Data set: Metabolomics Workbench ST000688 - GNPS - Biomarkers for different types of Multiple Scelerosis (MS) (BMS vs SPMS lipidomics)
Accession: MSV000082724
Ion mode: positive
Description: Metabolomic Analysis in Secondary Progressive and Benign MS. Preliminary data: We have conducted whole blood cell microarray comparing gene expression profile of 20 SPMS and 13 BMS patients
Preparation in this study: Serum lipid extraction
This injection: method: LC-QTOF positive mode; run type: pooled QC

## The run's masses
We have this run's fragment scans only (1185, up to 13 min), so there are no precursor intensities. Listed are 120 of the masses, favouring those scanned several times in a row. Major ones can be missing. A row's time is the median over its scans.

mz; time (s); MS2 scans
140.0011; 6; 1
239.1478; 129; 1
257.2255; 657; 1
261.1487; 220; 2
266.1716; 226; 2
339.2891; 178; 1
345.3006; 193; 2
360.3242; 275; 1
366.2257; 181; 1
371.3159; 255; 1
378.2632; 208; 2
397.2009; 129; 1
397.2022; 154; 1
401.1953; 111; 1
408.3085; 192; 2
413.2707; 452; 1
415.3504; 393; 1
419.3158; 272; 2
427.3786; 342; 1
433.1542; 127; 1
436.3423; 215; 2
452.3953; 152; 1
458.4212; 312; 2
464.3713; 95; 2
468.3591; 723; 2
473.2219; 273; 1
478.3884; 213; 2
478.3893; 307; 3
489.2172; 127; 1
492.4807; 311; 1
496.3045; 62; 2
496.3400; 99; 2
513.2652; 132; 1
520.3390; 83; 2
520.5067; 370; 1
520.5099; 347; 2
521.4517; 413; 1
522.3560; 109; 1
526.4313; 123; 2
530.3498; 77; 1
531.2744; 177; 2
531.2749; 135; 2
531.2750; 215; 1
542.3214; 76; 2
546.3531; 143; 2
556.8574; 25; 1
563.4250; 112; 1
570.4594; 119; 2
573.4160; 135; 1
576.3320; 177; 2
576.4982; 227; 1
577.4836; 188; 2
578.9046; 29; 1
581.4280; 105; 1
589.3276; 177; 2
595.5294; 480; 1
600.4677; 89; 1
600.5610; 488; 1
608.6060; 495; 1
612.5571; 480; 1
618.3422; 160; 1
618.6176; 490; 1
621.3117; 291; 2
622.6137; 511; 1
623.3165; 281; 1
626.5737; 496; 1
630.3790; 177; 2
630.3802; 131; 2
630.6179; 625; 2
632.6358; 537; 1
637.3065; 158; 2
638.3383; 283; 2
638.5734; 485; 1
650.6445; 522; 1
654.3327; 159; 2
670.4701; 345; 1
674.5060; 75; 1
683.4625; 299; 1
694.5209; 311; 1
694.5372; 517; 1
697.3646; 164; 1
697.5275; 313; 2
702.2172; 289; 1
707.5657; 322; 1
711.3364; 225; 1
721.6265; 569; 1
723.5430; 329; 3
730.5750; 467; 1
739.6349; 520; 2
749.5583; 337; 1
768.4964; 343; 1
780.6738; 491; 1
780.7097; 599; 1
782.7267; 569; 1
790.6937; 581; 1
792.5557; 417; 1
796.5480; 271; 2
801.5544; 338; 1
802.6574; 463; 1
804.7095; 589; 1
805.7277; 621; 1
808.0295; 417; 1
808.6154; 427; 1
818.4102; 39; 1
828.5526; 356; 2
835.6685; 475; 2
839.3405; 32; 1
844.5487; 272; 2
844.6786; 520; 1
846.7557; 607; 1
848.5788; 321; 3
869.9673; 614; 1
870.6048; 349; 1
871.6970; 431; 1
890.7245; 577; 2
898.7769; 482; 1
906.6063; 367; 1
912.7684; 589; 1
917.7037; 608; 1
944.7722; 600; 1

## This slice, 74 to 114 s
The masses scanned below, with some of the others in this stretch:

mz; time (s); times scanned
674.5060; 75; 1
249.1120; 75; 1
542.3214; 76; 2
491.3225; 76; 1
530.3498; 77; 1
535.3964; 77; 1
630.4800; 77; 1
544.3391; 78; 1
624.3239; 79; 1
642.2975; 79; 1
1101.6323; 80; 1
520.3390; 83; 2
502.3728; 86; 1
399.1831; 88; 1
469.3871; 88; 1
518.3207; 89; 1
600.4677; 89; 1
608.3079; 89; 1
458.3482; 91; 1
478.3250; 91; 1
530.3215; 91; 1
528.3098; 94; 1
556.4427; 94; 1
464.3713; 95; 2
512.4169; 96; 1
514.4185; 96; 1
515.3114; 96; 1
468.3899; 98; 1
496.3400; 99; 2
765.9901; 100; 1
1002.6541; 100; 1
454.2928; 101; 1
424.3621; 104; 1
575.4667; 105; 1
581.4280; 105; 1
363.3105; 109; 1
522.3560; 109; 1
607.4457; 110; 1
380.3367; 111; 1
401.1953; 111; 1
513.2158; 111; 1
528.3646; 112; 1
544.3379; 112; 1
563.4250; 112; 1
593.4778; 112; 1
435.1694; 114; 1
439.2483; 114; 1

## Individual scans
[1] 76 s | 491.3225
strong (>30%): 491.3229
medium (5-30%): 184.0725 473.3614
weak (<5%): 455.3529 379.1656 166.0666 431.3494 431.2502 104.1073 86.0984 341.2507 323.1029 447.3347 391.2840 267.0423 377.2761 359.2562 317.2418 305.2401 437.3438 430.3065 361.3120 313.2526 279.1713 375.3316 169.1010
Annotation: Tentatively the lipid SM 19:2;O2 (C24H47N2O6P, [M+H]+).

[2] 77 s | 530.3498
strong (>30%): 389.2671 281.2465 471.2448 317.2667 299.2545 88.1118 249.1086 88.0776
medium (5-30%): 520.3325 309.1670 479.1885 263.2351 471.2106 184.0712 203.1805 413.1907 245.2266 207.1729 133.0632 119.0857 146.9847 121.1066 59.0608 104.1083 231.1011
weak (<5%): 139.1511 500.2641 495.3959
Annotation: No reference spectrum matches. Formula: undetermined. Small ions: 119.0857 C9H11+, 88.1118 C5H14N+, 59.0608 C2H7N2+.

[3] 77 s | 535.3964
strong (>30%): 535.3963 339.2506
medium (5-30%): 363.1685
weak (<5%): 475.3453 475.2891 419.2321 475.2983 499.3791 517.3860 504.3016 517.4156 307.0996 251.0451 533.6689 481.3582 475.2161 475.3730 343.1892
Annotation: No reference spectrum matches. Ranked ion formulas (unconfirmed): C27H55N2O8+ 0.31.

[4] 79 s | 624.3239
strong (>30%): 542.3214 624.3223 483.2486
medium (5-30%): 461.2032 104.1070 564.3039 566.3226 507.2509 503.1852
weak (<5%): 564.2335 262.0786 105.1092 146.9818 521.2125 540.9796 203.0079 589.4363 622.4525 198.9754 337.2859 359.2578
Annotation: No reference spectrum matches. Formula: undetermined. Mass differences fit C2H4O2 to 564.3039. Small ions: 104.1070 C5H14NO+.

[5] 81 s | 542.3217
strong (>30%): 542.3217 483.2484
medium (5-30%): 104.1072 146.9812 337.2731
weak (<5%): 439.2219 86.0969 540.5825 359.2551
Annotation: C26H50NNaO7P+; most likely C26H50NO7P as [M+Na]+. No structure assigned.
Peaks:
- 104.1072: C5H14NO+
- 146.9812: C2H5NaO4P+
- 483.2484: C23H41NaO7P+
- 542.3217: C26H50NNaO7P+ (precursor)

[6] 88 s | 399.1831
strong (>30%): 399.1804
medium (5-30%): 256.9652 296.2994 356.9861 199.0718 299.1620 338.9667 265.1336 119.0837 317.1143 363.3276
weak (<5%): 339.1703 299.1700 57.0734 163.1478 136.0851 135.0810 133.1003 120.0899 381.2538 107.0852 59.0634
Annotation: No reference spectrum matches. Formula: undetermined. Small ions: 163.1478 C12H19+, 135.0810 C9H11O+, 133.1003 C10H13+.

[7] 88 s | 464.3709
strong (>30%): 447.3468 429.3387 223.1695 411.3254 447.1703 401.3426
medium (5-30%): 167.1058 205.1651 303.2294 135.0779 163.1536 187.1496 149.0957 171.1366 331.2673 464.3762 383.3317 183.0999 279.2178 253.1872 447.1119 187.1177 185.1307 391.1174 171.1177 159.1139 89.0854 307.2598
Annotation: Best ion formula, uncertain: C28H50NO4+. This scan alone may not settle the call.
Peaks:
- 149.0957: C10H13O+
- 167.1058: C10H15O2+
- 171.1177: C13H15+
- 223.1695: C14H23O2+
- 383.3317: C27H43O+
- 401.3426: C27H45O2+
- 411.3254: C28H43O2+
- 429.3387: C28H45O3+
- 447.3468: C28H47O4+
- 464.3762: C28H50NO4+ (precursor)

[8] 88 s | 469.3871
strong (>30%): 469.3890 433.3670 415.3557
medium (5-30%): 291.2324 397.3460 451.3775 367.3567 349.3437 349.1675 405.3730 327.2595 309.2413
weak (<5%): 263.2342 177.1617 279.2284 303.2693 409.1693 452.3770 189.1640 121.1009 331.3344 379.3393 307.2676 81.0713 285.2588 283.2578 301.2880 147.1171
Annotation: C28H53O5+; most likely C28H52O5 as [M+H]+. No structure assigned.
Peaks:
- 309.2413: C19H33O3+
- 367.3567: C24H47O2+
- 397.3460: C28H45O+
- 405.3730: C27H49O2+
- 415.3557: C28H47O2+
- 433.3670: C28H49O3+
- 451.3775: C28H51O4+
- 469.3890: C28H53O5+ (precursor)

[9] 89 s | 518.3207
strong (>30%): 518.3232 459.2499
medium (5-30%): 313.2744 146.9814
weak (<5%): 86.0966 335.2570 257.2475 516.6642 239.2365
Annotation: Tentatively the lipid LPC 16:0 (C24H50NO7P, [M+Na]+).
Peaks:
- 146.9814: C2H5NaO4P+
- 313.2744: C19H37O3+
- 459.2499: C21H41NaO7P+
- 518.3232: C24H50NNaO7P+ (precursor)

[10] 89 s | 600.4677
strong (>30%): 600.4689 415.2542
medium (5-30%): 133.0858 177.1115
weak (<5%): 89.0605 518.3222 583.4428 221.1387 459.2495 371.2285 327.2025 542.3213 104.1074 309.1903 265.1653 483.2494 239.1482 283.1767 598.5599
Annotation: Tentatively Polidocanol, CCCCCCCCCCCCOCCOCCOCCOCCOCCOCCOCCOCCOCCO or a related isomer (C30H62O10, [M+NH4]+). Likely class: Organooxygen compounds.
Peaks:
- 89.0605: C4H9O2+
- 133.0858: C6H13O3+
- 177.1115: C8H17O4+
- 221.1387: C10H21O5+
- 415.2542: C18H39O10+
- 583.4428: C30H63O10+
- 600.4689: C30H66NO10+ (precursor)

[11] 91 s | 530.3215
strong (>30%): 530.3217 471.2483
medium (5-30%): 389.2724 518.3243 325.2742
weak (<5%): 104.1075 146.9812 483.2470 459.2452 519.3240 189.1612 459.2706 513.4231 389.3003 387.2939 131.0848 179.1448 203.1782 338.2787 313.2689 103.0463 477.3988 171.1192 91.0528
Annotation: Best ion formula, uncertain: C25H50NNaO7P+. Likely class: Glycerophospholipids.
Peaks:
- 104.1075: C5H14NO+
- 146.9812: C2H5NaO4P+
- 325.2742: C20H37O3+
- 471.2483: C22H41NaO7P+
- 530.3217: C25H50NNaO7P+ (precursor)

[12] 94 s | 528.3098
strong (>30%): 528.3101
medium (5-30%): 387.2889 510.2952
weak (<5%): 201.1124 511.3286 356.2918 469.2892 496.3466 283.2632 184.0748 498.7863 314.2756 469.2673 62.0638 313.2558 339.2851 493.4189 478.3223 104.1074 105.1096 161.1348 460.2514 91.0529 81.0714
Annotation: Best ion formula, uncertain: C27H47NO7P+. Likely class: Glycerophospholipids.
Peaks:
- 104.1074: C5H14NO+
- 184.0748: C12H10NO+
- 201.1124: C10H17O4+
- 283.2632: C18H35O2+
- 387.2889: C25H39O3+
- 510.2952: C27H45NO6P+
- 528.3101: C27H47NO7P+ (precursor)

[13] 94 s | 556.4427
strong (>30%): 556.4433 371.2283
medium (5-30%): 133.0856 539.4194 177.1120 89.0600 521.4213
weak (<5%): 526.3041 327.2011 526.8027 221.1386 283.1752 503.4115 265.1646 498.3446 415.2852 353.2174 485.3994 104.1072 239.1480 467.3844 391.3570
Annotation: Likely Octaethylene glycol monododecyl ether, CCCCCCCCCCCCOCCOCCOCCOCCOCCOCCOCCOCCO or a close isomer (C28H58O9, [M+NH4]+).
Peaks:
- 89.0600: C4H9O2+
- 133.0856: C6H13O3+
- 177.1120: C8H17O4+
- 221.1386: C10H21O5+
- 327.2011: C14H31O8+
- 371.2283: C16H35O9+
- 556.4433: C28H62NO9+ (precursor)

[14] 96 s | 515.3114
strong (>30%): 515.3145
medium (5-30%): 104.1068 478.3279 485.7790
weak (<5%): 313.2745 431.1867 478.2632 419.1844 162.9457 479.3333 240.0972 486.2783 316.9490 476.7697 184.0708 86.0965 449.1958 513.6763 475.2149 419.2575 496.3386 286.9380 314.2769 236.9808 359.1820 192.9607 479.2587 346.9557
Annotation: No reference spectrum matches. Formula: undetermined. Small ions: 104.1068 C5H14NO+, 86.0965 C5H12N+.

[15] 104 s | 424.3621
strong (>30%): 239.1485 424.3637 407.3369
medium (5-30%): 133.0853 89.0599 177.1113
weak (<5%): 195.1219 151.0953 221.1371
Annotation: Likely Laureth-5, CCCCCCCCCCCCOCCOCCOCCOCCOCCO or a close isomer (C22H46O6, [M+NH4]+). Likely class: Organooxygen compounds.
Peaks:
- 239.1485: C10H23O6+
- 407.3369: C22H47O6+
- 424.3637: C22H50NO6+ (precursor)

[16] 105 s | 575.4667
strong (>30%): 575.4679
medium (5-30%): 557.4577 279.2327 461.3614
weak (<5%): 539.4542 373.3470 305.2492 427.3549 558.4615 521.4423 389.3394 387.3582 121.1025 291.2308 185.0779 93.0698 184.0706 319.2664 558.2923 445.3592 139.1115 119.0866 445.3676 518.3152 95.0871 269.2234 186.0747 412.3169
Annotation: Best ion formula, uncertain: C36H63O5+.
Peaks:
- 93.0698: C7H9+
- 139.1115: C9H15O+
- 279.2327: C18H31O2+
- 291.2308: C19H31O2+
- 373.3470: C26H45O+
- 389.3394: C26H45O2+
- 427.3549: C29H47O2+
- 445.3676: C29H49O3+
- 461.3614: C29H49O4+
- 557.4577: C36H61O4+
- 575.4679: C36H63O5+ (precursor)

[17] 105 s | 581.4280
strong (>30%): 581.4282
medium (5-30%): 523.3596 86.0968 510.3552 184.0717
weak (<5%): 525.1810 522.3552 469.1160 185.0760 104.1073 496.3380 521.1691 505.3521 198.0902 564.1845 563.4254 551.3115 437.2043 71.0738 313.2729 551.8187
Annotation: Best ion formula, uncertain: C29H62N2O7P+.

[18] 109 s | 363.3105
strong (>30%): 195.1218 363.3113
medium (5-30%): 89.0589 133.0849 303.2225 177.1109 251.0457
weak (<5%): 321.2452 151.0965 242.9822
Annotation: Tentatively 3,6,9,12-Tetraoxatetracosan-1-ol, CCCCCCCCCCCCOCCOCCOCCOCCO or a related isomer (C20H42O5, [M+H]+). Likely class: Organooxygen compounds.
Ranked candidates for C20H42O5 [M+H]+:
- 3,6,9,12-Tetraoxatetracosan-1-ol, CCCCCCCCCCCCOCCOCCOCCOCCO, p=0.48
- 2-[2-[2-(2-dodecan-2-yloxyethoxy)ethoxy]ethoxy]ethanol, CCCCCCCCCCC(C)OCCOCCOCCOCCO, p=0.07
- none of these, p=0.45
Peaks:
- 195.1218: C8H19O5+
- 363.3113: C20H43O5+ (precursor)

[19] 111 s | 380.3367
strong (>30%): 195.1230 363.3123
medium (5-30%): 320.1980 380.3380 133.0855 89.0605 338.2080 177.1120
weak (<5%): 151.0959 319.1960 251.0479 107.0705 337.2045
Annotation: Comes out with scan 18, and together they fit one molecule, C20H42O5, as [M+H]+ there and [M+NH4]+ here. Likely 3,6,9,12-Tetraoxatetracosan-1-ol, CCCCCCCCCCCCOCCOCCOCCOCCO or a close isomer (C20H42O5, [M+NH4]+). Likely class: Organooxygen compounds.
Peaks:
- 195.1230: C8H19O5+
- 363.3123: C20H43O5+
- 380.3380: C20H46NO5+ (precursor)

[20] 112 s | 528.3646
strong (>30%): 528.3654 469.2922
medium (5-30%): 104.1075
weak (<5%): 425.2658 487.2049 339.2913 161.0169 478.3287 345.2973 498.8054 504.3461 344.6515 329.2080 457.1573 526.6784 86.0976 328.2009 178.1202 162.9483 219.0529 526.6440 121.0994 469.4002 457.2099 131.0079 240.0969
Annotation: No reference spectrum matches. Formula: undetermined. Mass differences fit C3H9N to 469.2922. Small ions: 104.1075 C5H14NO+.

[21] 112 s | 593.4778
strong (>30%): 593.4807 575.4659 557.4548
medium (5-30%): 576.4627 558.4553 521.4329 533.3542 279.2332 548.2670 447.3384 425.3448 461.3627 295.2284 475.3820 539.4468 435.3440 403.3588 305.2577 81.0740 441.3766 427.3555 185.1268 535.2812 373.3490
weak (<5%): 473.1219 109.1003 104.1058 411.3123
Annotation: C36H65O6+; most likely C36H64O6 as [M+H]+. No structure assigned.
Peaks:
- 109.1003: C8H13+
- 279.2332: C18H31O2+
- 403.3588: C27H47O2+
- 411.3123: C24H43O5+
- 461.3627: C29H49O4+
- 521.4329: C36H57O2+
- 539.4468: C36H59O3+
- 557.4548: C36H61O4+
- 575.4659: C36H63O5+
- 593.4807: C36H65O6+ (precursor)

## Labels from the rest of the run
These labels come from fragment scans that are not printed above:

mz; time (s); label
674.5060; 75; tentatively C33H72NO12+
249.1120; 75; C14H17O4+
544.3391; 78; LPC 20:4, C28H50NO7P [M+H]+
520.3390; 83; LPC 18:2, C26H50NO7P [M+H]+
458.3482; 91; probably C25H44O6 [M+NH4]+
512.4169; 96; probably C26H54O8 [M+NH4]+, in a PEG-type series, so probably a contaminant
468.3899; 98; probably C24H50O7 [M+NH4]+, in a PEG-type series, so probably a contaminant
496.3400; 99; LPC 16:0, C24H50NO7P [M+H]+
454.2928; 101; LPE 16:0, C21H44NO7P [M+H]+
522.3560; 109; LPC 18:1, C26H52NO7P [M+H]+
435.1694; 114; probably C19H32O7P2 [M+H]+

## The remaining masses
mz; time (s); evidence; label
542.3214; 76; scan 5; probably C26H50NO7P [M+Na]+
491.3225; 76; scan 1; tentatively SM 19:2;O2, C24H47N2O6P [M+H]+
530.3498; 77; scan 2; no label
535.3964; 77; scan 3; no label
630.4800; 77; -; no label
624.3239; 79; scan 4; no label
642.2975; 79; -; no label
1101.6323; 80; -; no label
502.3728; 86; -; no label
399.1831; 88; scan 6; no label
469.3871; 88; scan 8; probably C28H52O5 [M+H]+
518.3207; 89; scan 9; tentatively LPC 16:0, C24H50NO7P [M+Na]+
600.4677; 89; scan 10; tentatively Polidocanol or an isomer, C30H62O10 [M+NH4]+, usually a lab contaminant
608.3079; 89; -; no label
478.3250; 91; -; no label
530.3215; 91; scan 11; tentatively C25H50NNaO7P+
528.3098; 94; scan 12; tentatively C27H47NO7P+
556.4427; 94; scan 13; likely Octaethylene glycol monododecyl ether or an isomer, C28H58O9 [M+NH4]+, usually a lab contaminant
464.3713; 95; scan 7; tentatively C28H50NO4+
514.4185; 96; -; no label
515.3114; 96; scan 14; no label
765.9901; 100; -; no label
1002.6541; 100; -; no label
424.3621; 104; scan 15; likely Laureth-5 or an isomer, C22H46O6 [M+NH4]+, usually a lab contaminant
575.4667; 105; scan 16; tentatively C36H63O5+
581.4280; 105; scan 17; tentatively C29H62N2O7P+
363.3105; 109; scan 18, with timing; probably [M+H]+ of the molecule that gives 380.3367 (likely 3,6,9,12-Tetraoxatetracosan-1-ol or an isomer), usually a lab contaminant
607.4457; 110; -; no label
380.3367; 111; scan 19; likely 3,6,9,12-Tetraoxatetracosan-1-ol or an isomer, C20H42O5 [M+NH4]+, usually a lab contaminant
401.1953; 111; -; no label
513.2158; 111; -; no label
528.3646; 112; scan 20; no label
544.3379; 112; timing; probably [M+Na]+ of the molecule that gives 522.3560 (LPC 18:1)
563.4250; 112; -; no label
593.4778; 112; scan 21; probably C36H64O6 [M+H]+
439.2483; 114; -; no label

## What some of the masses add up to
- At 109 s, 2 masses probably come from one molecule, LPC 18:1 (C26H52NO7P): 522.3560 [M+H]+ and 544.3379 [M+Na]+.
- At 111 s, 2 masses probably come from one molecule, likely 3,6,9,12-Tetraoxatetracosan-1-ol or an isomer (C20H42O5), usually a lab contaminant: 380.3367 [M+NH4]+ and 363.3105 [M+H]+.